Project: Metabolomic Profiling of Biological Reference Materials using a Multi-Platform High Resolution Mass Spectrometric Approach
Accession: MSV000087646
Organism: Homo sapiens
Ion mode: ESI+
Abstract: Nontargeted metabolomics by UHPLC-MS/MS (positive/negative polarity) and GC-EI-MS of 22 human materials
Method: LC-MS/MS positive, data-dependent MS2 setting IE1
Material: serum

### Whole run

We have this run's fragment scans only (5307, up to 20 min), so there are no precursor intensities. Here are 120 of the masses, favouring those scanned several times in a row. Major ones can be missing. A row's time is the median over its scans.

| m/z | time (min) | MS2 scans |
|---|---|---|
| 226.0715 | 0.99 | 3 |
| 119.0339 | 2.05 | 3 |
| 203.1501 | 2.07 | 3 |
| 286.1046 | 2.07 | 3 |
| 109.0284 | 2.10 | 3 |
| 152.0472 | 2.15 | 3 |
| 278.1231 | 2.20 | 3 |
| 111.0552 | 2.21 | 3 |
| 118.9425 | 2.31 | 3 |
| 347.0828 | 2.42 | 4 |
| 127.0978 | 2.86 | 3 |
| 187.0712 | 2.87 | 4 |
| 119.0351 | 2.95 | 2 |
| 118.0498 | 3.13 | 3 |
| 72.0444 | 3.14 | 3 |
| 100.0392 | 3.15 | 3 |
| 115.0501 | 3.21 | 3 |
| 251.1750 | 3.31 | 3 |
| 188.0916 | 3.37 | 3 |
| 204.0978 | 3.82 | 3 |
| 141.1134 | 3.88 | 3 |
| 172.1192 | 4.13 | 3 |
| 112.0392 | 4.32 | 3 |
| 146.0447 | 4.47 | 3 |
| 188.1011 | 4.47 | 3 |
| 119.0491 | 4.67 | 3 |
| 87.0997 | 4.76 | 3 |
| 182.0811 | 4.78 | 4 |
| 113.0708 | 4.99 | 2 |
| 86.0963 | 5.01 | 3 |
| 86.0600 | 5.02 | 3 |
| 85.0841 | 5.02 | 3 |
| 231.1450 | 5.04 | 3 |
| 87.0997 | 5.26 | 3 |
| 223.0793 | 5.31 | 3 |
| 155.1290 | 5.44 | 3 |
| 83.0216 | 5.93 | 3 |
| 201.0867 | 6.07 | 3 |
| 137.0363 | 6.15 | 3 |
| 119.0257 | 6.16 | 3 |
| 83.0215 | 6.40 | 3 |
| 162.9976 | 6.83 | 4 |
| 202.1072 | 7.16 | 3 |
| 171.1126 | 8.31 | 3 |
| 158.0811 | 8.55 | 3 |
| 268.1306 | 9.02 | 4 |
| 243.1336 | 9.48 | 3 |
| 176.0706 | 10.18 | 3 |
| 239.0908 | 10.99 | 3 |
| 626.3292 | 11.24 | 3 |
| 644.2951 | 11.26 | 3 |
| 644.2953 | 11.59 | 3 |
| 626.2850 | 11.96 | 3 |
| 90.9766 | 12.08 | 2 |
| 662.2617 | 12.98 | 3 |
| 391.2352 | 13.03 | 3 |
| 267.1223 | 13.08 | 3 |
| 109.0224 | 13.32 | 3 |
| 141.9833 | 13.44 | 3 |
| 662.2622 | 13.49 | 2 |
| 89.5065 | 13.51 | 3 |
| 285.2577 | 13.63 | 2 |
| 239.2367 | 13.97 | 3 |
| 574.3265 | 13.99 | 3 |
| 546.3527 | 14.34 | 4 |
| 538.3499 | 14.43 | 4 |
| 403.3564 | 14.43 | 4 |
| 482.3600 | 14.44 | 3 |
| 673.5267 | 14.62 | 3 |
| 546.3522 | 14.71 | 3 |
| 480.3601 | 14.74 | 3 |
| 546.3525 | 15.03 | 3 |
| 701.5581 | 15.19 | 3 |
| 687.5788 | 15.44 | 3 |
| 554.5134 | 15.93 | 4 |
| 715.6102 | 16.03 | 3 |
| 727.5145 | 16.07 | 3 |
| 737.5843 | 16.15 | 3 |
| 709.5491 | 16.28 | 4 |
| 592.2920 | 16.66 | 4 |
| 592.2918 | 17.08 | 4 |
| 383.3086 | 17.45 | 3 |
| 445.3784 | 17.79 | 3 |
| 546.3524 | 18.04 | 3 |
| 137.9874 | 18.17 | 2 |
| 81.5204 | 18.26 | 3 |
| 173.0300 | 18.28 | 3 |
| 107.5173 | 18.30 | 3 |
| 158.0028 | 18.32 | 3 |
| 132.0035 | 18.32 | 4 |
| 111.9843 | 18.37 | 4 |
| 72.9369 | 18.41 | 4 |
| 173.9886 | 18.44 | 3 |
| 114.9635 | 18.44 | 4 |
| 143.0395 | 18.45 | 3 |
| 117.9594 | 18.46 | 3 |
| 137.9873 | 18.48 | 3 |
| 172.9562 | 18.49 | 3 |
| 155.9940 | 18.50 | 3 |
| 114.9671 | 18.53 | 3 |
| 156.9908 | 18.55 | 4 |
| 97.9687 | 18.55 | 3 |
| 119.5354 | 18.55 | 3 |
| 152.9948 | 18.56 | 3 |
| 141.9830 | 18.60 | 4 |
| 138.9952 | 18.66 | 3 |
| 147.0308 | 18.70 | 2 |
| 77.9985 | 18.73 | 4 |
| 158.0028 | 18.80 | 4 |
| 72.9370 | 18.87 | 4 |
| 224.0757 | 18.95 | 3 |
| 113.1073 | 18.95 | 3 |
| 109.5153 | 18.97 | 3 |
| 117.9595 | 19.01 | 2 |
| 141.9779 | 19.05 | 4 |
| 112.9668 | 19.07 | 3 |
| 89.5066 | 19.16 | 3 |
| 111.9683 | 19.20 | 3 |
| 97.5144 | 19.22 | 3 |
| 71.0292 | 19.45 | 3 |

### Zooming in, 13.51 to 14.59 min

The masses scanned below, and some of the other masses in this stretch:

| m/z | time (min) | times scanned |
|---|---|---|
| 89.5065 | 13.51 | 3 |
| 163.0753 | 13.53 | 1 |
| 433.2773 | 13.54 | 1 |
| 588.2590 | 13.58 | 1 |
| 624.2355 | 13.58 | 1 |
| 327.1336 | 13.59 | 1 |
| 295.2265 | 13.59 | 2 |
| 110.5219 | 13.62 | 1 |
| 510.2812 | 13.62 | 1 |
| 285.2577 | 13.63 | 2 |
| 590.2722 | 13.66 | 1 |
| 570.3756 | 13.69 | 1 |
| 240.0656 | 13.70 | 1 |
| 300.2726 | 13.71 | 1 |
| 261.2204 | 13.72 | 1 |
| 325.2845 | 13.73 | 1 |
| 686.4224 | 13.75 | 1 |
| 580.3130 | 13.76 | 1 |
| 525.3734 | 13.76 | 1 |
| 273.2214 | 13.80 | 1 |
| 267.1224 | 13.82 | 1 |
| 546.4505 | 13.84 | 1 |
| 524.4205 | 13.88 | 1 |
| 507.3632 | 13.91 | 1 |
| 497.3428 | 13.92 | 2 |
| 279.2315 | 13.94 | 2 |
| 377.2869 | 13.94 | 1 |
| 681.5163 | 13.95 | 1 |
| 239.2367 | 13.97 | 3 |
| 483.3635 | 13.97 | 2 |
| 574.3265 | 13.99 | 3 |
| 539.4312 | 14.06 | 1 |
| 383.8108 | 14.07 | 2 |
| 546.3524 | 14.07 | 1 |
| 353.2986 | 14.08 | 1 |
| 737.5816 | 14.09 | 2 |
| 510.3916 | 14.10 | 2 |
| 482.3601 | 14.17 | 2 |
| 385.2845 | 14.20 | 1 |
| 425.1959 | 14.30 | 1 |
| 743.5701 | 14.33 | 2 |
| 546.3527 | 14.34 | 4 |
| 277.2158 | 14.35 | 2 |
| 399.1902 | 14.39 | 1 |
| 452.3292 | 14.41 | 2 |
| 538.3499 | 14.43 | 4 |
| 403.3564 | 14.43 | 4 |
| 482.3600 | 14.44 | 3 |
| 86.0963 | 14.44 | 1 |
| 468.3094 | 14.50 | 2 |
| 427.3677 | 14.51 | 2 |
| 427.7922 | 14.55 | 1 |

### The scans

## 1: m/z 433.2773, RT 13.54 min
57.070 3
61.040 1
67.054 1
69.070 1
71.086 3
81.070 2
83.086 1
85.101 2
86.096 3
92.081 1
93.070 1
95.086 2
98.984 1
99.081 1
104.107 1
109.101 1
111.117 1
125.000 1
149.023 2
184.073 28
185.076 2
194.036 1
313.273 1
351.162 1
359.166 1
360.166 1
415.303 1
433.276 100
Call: Small ions: 95.086 C7H11+, 86.096 C5H12N+, 85.101 C6H13+, 81.070 C6H9+, 71.086 C5H11+, 57.070 C4H9+.

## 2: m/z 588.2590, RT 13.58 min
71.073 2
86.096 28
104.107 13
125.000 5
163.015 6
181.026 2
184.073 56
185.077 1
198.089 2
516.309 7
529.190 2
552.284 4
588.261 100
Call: Small ions: 104.107 C5H14NO+, 86.096 C5H12N+.

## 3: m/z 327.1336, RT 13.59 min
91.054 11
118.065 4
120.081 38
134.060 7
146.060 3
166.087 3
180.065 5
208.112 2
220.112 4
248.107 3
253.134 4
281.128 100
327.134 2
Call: [M+H]+ of C18H18N2O4; best candidate, uncertain: (2-(hydroxyimino)-3-phenylpropanoyl)-phenylalanine, O=C(NC(Cc1ccccc1)C(=O)O)C(Cc1ccccc1)=NO. Estimated probability 0.67. Class: Carboxylic acids and derivatives.
Assigned peaks: 327.134 C18H19N2O4+ (precursor) | 281.128 C17H17N2O2+ (loss of CH2O2) | 220.112 C16H14N+ | 180.065 C9H10NO3+ | 134.060 C8H8NO+ | 120.081 C8H10N+ | 91.054 C7H7+
Ranked candidates for C18H18N2O4 [M+H]+: 67% (2-(hydroxyimino)-3-phenylpropanoyl)-phenylalanine, O=C(NC(Cc1ccccc1)C(=O)O)C(Cc1ccccc1)=NO | 33% something else

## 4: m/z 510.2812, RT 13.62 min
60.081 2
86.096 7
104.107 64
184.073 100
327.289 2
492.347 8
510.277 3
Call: Small ions: 104.107 C5H14NO+, 86.096 C5H12N+. Formula candidates: C23H45NO9P+, score 0.32.

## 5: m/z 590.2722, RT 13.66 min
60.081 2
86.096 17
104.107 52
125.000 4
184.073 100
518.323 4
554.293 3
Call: Formula candidates: C32H41NNaO8+, score 0.54. Top candidate: [M+Na]+ of C32H41NO8. Assuming C32H41NNaO8+: fragment formulas: 104.107 C5H14NO+, 86.096 C5H12N+.

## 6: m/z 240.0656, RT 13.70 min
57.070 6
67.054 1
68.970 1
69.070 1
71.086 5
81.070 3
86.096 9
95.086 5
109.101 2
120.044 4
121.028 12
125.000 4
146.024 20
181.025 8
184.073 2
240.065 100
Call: Small ions: 86.096 C5H12N+, 57.070 C4H9+.

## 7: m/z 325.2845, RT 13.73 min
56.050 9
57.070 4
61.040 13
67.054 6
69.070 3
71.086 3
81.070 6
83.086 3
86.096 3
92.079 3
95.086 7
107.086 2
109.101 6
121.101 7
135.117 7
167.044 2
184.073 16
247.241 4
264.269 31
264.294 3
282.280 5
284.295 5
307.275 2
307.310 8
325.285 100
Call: Neutral losses: HNCO to 282.280. Small ions: 135.117 C10H15+, 121.101 C9H13+, 109.101 C8H13+, 95.086 C7H11+, 86.096 C5H12N+, 83.086 C6H11+, 81.070 C6H9+, 71.086 C5H11+, 69.070 C5H9+, 67.054 C5H7+, 57.070 C4H9+, 56.050 C3H6N+.

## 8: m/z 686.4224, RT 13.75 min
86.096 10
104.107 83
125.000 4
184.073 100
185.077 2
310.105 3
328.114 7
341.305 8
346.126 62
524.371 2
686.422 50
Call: Likely formula C32H65NO12P ([M]+, ion C32H65NO12P+). Estimated probability 0.71. Class: Glycerophospholipids.
Assigned peaks: 686.422 C32H65NO12P+ (precursor) | 346.126 C11H25NO9P+ | 341.305 C21H41O3+ | 184.073 C5H15NO4P+ | 104.107 C5H14NO+ | 86.096 C5H12N+
Ranked candidates for C32H65NO12P [M]+: 49% CCCCCCCCCCCCCCCCCC(=O)OCC(COP(=O)(O)OCC[N+](C)(C)C)OC1OC(CO)C(O)C(O)C1O | 51% something else

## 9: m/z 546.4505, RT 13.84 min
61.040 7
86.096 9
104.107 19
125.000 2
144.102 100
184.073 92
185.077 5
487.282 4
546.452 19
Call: Small ions: 144.102 C7H14NO2+, 104.107 C5H14NO+, 86.096 C5H12N+.

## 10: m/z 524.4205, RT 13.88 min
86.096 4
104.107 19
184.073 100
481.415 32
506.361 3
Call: Neutral losses: HNCO to 481.415. Small ions: 104.107 C5H14NO+.

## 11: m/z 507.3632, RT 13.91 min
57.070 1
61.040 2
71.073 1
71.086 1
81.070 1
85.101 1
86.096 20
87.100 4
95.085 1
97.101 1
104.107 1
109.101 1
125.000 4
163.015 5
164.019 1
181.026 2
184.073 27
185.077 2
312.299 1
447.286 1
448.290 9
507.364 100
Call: A weak lead: LPC O-18:2, C26H52NO6P, [M+H]+. The selected precursor is its M+1 isotope peak. Estimated probability 0.55.

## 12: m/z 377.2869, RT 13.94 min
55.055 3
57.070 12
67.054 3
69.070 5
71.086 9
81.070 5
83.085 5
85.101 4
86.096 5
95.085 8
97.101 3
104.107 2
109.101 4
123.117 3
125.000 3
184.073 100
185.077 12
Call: Small ions: 95.085 C7H11+, 71.086 C5H11+, 57.070 C4H9+.

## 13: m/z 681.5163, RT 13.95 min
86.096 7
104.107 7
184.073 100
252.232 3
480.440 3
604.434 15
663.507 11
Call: Likely formula C35H70NO8P ([M+NH4]+, ion C35H74N2O8P+). Estimated probability 0.80. Class: Glycerophospholipids.
Assigned peaks: 663.507 C35H72N2O7P+ (loss of H2O) | 604.434 C32H63NO7P+ | 184.073 C5H15NO4P+ | 104.107 C5H14NO+ | 86.096 C5H12N+

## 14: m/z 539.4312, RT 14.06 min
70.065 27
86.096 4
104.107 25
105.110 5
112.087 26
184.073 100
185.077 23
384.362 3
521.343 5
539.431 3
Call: Small ions: 112.087 C5H10N3+, 104.107 C5H14NO+, 70.065 C4H8N+.

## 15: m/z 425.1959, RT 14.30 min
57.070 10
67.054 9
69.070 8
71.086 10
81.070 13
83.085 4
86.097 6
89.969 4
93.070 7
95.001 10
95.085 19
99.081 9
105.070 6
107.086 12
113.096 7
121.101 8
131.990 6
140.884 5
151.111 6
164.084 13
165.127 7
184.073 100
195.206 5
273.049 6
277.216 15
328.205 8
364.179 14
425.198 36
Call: Small ions: 165.127 C11H17O+, 151.111 C10H15O+, 121.101 C9H13+, 113.096 C7H13O+, 107.086 C8H11+, 105.070 C8H9+, 99.081 C6H11O+, 95.085 C7H11+, 93.070 C7H9+, 86.097 C5H12N+, 81.070 C6H9+, 71.086 C5H11+, 69.070 C5H9+, 67.054 C5H7+, 57.070 C4H9+.

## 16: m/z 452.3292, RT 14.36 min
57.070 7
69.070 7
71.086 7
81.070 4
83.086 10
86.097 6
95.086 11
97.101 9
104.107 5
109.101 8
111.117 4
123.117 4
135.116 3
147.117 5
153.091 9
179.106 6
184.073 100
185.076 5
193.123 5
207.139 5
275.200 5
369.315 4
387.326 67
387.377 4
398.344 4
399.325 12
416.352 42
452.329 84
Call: Small ions: 153.091 C9H13O2+, 147.117 C11H15+, 109.101 C8H13+, 97.101 C7H13+, 95.086 C7H11+, 86.097 C5H12N+, 83.086 C6H11+, 71.086 C5H11+, 69.070 C5H9+, 57.070 C4H9+.

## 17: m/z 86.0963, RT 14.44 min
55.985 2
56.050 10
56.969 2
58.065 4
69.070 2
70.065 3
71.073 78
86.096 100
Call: Ion formula C5H12N+; adduct and structure open. A better scan would help confirm this. Estimated probability 0.98.
Assigned peaks: 86.096 C5H12N+ (precursor) | 58.065 C3H8N+ (loss of C2H4) | 56.050 C3H6N+ (loss of C2H6)

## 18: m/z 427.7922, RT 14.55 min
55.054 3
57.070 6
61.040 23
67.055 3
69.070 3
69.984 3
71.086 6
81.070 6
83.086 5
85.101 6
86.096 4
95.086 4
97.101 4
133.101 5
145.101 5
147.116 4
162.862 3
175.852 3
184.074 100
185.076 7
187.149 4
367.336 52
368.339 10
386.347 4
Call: Small ions: 145.101 C11H13+, 85.101 C6H13+, 81.070 C6H9+, 71.086 C5H11+, 57.070 C4H9+.

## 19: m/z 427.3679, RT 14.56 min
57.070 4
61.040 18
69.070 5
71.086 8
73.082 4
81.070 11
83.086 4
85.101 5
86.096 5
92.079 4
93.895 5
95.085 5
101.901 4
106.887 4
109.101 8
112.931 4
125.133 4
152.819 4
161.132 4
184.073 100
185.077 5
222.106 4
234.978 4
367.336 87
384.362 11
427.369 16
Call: Neutral losses: HNCO to 384.362. Small ions: 109.101 C8H13+, 95.085 C7H11+, 81.070 C6H9+, 71.086 C5H11+, 69.070 C5H9+.

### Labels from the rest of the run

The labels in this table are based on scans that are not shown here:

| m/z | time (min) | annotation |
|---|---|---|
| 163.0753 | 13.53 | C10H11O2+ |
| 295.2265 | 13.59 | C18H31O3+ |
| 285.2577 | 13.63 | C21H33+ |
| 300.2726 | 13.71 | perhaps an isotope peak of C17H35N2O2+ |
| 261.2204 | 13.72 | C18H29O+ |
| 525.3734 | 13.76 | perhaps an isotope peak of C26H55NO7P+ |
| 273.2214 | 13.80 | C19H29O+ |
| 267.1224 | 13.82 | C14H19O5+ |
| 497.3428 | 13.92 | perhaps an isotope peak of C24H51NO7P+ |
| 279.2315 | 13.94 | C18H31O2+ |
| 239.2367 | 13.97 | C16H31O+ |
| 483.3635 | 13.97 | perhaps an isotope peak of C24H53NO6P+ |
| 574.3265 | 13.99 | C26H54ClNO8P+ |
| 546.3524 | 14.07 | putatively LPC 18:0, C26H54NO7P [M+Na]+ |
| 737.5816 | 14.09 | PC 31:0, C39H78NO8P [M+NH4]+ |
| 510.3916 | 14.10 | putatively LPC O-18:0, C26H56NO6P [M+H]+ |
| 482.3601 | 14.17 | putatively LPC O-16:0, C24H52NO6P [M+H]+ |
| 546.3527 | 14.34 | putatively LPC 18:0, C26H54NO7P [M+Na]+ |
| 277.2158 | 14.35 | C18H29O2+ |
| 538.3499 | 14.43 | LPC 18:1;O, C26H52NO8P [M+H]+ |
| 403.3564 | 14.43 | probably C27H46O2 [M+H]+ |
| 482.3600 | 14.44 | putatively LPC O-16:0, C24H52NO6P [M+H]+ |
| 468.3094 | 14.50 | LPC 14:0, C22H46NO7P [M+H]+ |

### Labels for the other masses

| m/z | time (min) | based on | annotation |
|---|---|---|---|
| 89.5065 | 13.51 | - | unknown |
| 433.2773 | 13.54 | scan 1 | unknown |
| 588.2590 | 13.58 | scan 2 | unknown |
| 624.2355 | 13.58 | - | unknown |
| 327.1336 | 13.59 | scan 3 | tentatively (2-(hydroxyimino)-3-phenylpropanoyl)-phenylalanine, C18H18N2O4 [M+H]+ |
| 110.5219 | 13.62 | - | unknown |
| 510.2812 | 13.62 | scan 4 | unknown |
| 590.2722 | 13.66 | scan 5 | unknown |
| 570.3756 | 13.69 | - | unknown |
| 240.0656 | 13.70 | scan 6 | unknown |
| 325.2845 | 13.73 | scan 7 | unknown |
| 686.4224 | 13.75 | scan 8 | probably C32H65NO12P [M]+ |
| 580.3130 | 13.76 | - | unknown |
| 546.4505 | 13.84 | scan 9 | unknown |
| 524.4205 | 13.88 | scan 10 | unknown |
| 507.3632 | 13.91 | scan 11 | perhaps an isotope peak of C26H53NO6P+ |
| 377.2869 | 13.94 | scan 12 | unknown |
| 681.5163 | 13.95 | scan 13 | probably C35H70NO8P [M+NH4]+ |
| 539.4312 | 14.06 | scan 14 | unknown |
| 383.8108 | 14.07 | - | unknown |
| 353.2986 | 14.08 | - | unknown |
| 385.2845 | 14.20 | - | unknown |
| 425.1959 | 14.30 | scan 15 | unknown |
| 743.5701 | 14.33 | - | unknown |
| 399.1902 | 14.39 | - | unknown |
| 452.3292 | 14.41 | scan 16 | unknown |
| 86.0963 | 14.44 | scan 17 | probably C5H12N+ |
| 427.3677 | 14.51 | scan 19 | unknown |
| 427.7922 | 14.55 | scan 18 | unknown |